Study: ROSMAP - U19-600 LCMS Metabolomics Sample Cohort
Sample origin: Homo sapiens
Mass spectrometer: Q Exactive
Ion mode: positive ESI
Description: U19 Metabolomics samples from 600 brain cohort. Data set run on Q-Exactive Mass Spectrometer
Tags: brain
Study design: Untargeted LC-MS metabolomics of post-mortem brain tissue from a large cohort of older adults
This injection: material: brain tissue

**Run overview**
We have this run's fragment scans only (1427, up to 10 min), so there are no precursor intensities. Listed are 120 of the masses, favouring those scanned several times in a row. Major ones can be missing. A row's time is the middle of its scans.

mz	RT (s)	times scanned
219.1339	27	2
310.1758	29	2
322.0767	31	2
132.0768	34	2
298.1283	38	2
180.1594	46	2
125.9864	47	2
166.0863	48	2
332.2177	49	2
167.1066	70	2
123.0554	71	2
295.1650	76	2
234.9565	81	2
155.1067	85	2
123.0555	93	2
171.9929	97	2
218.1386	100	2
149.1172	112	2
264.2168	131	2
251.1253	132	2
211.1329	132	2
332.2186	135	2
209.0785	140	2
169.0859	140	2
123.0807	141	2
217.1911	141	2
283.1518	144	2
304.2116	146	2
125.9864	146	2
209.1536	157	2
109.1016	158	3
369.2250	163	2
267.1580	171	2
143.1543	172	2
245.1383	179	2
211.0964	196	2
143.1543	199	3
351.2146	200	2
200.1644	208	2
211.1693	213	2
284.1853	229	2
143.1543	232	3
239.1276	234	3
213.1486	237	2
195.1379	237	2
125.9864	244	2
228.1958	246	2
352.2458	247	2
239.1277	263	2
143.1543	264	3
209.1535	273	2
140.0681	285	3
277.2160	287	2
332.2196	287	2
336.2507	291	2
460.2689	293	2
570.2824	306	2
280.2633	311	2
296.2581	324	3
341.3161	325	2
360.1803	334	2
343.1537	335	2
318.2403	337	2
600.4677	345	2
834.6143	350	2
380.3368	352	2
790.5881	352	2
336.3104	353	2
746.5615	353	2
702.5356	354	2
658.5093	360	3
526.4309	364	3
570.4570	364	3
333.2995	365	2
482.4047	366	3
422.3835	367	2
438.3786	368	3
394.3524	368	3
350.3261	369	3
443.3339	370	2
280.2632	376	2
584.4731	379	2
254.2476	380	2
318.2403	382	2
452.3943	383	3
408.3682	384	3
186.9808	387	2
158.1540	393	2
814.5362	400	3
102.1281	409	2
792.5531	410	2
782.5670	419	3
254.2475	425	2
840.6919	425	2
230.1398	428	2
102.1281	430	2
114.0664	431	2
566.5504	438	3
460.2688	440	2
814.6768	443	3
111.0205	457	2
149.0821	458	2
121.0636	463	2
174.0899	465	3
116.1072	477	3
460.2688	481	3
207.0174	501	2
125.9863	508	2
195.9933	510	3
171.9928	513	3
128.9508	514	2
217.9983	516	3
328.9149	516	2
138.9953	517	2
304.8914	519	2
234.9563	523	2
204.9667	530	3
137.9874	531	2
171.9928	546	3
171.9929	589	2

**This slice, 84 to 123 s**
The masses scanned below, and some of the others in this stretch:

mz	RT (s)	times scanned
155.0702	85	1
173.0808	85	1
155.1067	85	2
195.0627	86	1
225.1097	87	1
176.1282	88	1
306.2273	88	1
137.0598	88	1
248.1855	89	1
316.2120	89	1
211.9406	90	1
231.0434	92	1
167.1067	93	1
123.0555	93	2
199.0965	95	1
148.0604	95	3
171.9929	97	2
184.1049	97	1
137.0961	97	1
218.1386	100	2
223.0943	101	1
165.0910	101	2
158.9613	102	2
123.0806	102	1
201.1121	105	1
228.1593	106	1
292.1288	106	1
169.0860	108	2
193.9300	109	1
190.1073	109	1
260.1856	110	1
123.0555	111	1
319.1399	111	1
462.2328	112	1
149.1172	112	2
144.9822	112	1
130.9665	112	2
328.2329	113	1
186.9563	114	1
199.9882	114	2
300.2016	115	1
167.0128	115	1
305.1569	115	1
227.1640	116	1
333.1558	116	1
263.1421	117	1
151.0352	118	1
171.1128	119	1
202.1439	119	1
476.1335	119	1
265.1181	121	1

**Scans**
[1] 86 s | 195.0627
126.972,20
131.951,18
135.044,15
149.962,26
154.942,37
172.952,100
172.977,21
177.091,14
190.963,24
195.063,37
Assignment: The ion is C8H12NaO4+. This ion alone may not settle the call. Much of the strong signal is not assigned to this ion.

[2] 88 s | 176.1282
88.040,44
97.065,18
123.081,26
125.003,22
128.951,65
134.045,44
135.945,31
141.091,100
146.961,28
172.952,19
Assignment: Mass differences fit H2O + NH3 to 141.091. The ion is C8H18NO3+. Much of the strong signal is not assigned to this ion.

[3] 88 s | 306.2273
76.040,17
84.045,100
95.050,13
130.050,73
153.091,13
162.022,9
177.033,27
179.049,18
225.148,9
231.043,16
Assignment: Small ions: 95.050 C6H7O+, 84.045 C4H6NO+. Commonly read as 84.045 (glutamate or glutamine fragment), though other structures fit.

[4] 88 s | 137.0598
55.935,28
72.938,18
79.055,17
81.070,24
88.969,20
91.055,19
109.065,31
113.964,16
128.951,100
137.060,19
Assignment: Mass differences fit CO to 109.065, CH2O2 to 91.055. The ion is C8H9O2+. This scan alone may not settle the call.

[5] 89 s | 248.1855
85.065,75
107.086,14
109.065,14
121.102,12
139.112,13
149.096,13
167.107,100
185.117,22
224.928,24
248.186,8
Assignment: The ion is C12H26NO4+. (p = 0.99)

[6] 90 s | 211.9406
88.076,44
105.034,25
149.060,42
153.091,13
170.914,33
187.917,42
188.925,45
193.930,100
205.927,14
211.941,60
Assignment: Likely inorganic or metal-containing ion. (p = 0.80)

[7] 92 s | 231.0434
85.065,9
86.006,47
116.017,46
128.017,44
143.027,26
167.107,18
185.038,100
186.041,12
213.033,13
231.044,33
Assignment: Level 4: C8H10N2O4S | [M+H]+.

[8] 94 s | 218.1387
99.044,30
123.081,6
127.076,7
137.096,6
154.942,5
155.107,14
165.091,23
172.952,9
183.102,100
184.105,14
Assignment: C10H20NO4+; most likely C10H16O4 as [M+NH4]+. No structure assigned. (p = 0.98).
Structure candidates for C10H16O4 [M+NH4]+, most likely first: 6,9-dioxo-decanoic acid, CC(=O)CCC(=O)CCCCC(=O)O: 0.18; something else: 0.82

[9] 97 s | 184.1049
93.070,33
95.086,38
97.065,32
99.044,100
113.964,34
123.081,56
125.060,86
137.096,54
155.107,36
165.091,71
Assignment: Unassigned.

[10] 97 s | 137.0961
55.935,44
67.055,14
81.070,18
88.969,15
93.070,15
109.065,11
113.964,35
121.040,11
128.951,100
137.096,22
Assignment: Mass differences fit C2H4 to 109.065. C9H13O+; most likely C9H12O as [M+H]+. No structure assigned.

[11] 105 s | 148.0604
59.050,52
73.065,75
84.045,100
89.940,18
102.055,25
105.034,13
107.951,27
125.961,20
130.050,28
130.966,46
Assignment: Best structure, with high confidence: glutamic acid, NC(CCC(=O)O)C(=O)O (C5H9NO4, [M+H]+). (p = 0.90).
Structure candidates for C5H9NO4 [M+H]+, most likely first: glutamic acid, NC(CCC(=O)O)C(=O)O: 0.90; something else: 0.10

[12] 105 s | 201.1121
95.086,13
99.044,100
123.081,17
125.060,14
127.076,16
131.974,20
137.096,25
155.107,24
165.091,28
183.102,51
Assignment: The ion is C10H17O4+. (p = 1.00)

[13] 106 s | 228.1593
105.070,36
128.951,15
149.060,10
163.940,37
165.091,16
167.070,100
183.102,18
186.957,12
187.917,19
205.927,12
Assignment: Mass differences fit C2H7N to 183.102. Tentative composition C12H22NO3+. Much of the strong signal is not assigned to this ion.

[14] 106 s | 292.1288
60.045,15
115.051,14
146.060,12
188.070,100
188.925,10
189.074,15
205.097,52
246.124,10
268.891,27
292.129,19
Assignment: [M+H]+ of C14H17N3O4; probably NC(CO)C(=O)NC(Cc1c[nH]c2ccccc12)C(=O)O or a near isomer. (p = 0.74)

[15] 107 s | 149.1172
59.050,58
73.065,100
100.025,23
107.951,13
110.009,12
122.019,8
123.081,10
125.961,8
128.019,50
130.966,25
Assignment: C7H17O3+; most likely C7H16O3 as [M+H]+. No structure assigned. (p = 0.98) Class: Organooxygen compounds.

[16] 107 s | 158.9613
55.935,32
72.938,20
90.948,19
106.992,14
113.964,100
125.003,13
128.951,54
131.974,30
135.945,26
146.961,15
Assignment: Likely salt cluster ion. (p = 0.80)

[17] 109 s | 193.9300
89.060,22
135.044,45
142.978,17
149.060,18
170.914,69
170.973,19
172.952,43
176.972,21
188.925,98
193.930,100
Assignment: Likely inorganic or metal-containing ion. (p = 0.80)

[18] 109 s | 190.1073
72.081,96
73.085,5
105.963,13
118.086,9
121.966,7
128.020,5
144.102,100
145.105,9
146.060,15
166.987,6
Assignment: The ion is C8H16NO4+. (p = 1.00) Class: Carboxylic acids and derivatives.

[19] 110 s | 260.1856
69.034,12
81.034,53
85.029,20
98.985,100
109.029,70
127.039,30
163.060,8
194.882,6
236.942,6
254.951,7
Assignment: Small ions: 85.029 C4H5O2+.

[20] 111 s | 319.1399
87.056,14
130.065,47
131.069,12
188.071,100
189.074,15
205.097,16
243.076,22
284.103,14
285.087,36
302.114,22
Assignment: Mass differences fit NH3 to 302.114, H2O + NH3 to 284.103. [M+H]+ of C15H18N4O4; probably Asn-Trp, NC(=O)CC(N)C(=O)NC(Cc1c[nH]c2ccccc12)C(=O)O or a near isomer. (p = 0.71) Class: Carboxylic acids and derivatives.

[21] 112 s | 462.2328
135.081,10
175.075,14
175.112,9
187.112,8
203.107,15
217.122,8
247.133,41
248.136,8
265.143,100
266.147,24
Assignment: C21H36NO10+; most likely C21H32O10 as [M+NH4]+. No structure assigned. (p = 0.98). Class: Prenol lipids.
Structure candidates for C21H32O10 [M+NH4]+, most likely first: dihydrophaseic acid 4-O-glucoside, CC(C=CC1(O)C2(C)COC1(C)CC(OC1OC(CO)C(O)C(O)C1O)C2)=CC(=O)O: 0.27; CC1C2(OC3OC(CO)C(O)C(O)C3O)CC34CC(=O)OC3(CC(O)C4C)C1(C)CO2: 0.05; something else: 0.68

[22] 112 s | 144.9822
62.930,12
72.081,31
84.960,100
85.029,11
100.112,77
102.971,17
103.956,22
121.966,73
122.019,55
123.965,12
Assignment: Likely inorganic or metal-containing ion. (p = 0.80)

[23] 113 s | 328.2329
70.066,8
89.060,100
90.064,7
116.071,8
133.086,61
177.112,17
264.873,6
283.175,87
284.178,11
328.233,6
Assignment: Mass differences fit C2H7N to 283.175. [M+NH4]+ of C14H30O7; best candidate, uncertain: CCOCCOCCOCCOCCOCCOCCO. (p = 0.61). Class: Organooxygen compounds.
Structure candidates for C14H30O7 [M+NH4]+, most likely first: CCOCCOCCOCCOCCOCCOCCO: 0.61; something else: 0.39

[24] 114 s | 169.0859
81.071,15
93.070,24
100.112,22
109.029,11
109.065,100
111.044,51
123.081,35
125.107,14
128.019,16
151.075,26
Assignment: Mass differences fit H2O to 151.075, CH2O2 to 123.081, C2H4O2 to 109.065. C9H13O3+; most likely C9H12O3 as [M+H]+. No structure assigned. (p = 0.90)

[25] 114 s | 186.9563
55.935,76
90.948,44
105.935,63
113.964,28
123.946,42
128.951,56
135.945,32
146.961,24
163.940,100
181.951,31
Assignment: Likely inorganic or metal-containing ion. (p = 0.80)

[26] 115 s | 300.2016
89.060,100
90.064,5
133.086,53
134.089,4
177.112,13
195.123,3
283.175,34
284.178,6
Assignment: Best structure, with high confidence: Hexaethylene glycol, OCCOCCOCCOCCOCCOCCO (C12H26O7, [M+NH4]+). (p = 0.94). Class: Organooxygen compounds.
Structure candidates for C12H26O7 [M+NH4]+, most likely first: Hexaethylene glycol, OCCOCCOCCOCCOCCOCCO: 0.94; something else: 0.06

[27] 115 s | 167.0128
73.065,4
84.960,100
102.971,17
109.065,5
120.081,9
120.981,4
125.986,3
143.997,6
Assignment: Reads as calcium adduct ion (CaC5H7N2O2+). (p = 0.86)

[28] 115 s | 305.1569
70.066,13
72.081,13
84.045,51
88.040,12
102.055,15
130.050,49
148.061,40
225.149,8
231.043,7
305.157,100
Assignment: Appears at about the same time as scan 26, and together they fit one molecule, C12H26O7, as [M+NH4]+ there and [M+Na]+ here. Without that clue: Small ions: 130.050 C5H8NO3+, 102.055 C4H8NO2+, 88.040 C3H6NO2+, 84.045 C4H6NO+. Commonly read as 84.045 (glutamate or glutamine fragment), though other structures fit.

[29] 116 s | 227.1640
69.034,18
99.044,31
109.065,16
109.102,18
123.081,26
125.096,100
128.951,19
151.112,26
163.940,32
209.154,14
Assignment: C13H23O3+; most likely C13H22O3 as [M+H]+. No structure assigned. (p = 0.96)

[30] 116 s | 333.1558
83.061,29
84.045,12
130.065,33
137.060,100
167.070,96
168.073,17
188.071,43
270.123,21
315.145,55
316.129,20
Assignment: Mass differences fit NH3 to 316.129, H2O to 315.145. [M+H]+ of C16H20N4O4; a weak lead is Glutaminyl-tryptophan, NC(=O)CCC(N)C(=O)NC(Cc1c[nH]c2ccccc12)C(=O)O or something close to it. (p = 0.64)

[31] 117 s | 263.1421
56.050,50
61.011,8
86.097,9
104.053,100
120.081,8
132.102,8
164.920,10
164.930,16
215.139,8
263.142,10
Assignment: C11H23N2O3S+; most likely C11H22N2O3S as [M+H]+. No structure assigned. (p = 0.95)

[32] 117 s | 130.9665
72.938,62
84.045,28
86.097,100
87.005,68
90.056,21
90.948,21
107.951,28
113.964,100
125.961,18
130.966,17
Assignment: Reads as iron adduct ion (FeC2H5NO2+). (p = 0.97)

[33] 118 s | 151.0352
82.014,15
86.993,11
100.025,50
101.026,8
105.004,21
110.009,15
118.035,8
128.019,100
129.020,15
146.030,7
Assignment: Reads as magnesium adduct ion (MgC5H7N2O2+). (p = 0.79)

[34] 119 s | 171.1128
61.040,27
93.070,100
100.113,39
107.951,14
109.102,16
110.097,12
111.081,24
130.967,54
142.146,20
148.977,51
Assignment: C8H15N2O2+; most likely C8H14N2O2 as [M+H]+. No structure assigned. (p = 0.95)

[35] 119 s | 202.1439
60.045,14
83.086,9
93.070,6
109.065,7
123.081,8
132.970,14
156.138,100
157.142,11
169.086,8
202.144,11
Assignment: The ion is C10H20NO3+. (p = 0.99)

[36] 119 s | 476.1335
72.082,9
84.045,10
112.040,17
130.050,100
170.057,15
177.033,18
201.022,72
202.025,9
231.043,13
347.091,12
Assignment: C18H26N3O10S+; most likely C18H25N3O10S as [M+H]+. No structure assigned. (p = 0.98)

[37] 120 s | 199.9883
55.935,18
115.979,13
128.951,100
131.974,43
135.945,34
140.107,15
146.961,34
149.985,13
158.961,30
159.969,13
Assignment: Likely inorganic or metal-containing ion. (p = 0.80)

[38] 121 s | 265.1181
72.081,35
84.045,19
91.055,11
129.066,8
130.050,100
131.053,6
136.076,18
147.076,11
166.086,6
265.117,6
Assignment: C13H16N2O4, seen as [M+H]+. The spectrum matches Phenylacetylglutamine, O=C(O)C(CCC(N)=O)NC(=O)Cc1ccccc1 (MSI level 2). Class: Carboxylic acids and derivatives.

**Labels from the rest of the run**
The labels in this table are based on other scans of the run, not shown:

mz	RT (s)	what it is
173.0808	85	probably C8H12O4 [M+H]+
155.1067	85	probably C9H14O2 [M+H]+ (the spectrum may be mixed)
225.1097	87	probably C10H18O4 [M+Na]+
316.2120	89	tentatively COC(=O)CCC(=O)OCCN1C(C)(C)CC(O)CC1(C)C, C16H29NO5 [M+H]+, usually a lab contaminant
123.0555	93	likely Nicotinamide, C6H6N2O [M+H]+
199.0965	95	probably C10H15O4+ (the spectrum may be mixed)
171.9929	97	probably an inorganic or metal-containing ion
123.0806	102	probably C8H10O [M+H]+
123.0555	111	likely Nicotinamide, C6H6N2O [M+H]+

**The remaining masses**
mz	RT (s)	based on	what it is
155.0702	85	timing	probably [M+H-H2O]+ of the molecule that gives 173.0808 (C8H12O4)
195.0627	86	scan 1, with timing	probably [M+Na]+ of the molecule that gives 173.0808 (C8H12O4)
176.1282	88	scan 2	probably C8H18NO3+ (the spectrum may be mixed)
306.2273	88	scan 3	unknown
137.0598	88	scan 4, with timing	probably [M+H-2H2O]+ of the molecule that gives 173.0808 (C8H12O4)
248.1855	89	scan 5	C12H26NO4+
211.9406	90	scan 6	probably an inorganic or metal-containing ion
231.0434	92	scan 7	probably C8H10N2O4S [M+H]+
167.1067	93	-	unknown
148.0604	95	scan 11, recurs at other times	glutamic acid, C5H9NO4 [M+H]+ (perhaps background, or a peak's tail)
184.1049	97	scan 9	unknown
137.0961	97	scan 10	probably C9H12O [M+H]+
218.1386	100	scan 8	probably C10H16O4 [M+NH4]+
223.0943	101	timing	probably [M+Na]+ of the molecule that gives 218.1386 (C10H16O4)
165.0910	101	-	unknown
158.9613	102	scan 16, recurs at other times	probably a salt cluster ion (perhaps background, or a peak's tail)
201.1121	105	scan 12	C10H17O4+
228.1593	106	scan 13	tentatively C12H22NO3+ (the spectrum may be mixed)
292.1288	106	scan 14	likely NC(CO)C(=O)NC(Cc1c[nH]c2ccccc12)C(=O)O or an isomer, C14H17N3O4 [M+H]+
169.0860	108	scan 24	probably C9H12O3 [M+H]+
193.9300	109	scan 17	probably an inorganic or metal-containing ion
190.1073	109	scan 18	C8H16NO4+
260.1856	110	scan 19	unknown
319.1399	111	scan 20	likely Asn-Trp or an isomer, C15H18N4O4 [M+H]+
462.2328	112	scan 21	probably C21H32O10 [M+NH4]+
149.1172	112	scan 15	probably C7H16O3 [M+H]+
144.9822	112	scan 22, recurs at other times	probably an inorganic or metal-containing ion (perhaps background, or a peak's tail)
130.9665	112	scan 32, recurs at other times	probably an iron adduct ion (perhaps background, or a peak's tail)
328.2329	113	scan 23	tentatively CCOCCOCCOCCOCCOCCOCCO, C14H30O7 [M+NH4]+, usually a lab contaminant
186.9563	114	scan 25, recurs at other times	probably an inorganic or metal-containing ion (perhaps background, or a peak's tail)
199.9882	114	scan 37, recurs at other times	probably an inorganic or metal-containing ion (perhaps background, or a peak's tail)
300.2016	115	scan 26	Hexaethylene glycol, C12H26O7 [M+NH4]+, usually a lab contaminant
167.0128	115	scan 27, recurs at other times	probably a calcium adduct ion (perhaps background, or a peak's tail)
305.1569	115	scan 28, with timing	probably [M+Na]+ of the molecule that gives 300.2016 (Hexaethylene glycol), usually a lab contaminant
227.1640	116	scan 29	probably C13H22O3 [M+H]+
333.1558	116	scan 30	tentatively Glutaminyl-tryptophan or an isomer, C16H20N4O4 [M+H]+
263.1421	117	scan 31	probably C11H22N2O3S [M+H]+
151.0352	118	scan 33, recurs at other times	probably a magnesium adduct ion (perhaps background, or a peak's tail)
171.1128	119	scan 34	probably C8H14N2O2 [M+H]+
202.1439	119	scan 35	C10H20NO3+
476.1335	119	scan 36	probably C18H25N3O10S [M+H]+
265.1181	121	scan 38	putatively Phenylacetylglutamine, C13H16N2O4 [M+H]+

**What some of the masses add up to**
- At 85 s, 4 masses probably come from one molecule, C8H12O4: 173.0808 [M+H]+, 195.0627 [M+Na]+, 155.0702 [M+H-H2O]+ and 137.0598 [M+H-2H2O]+.
- At 100 s, 2 masses probably come from one molecule, C10H16O4: 218.1386 [M+NH4]+ and 223.0943 [M+Na]+.
- At 115 s, 2 masses probably come from one molecule, Hexaethylene glycol (C12H26O7), usually a lab contaminant: 300.2016 [M+NH4]+ and 305.1569 [M+Na]+.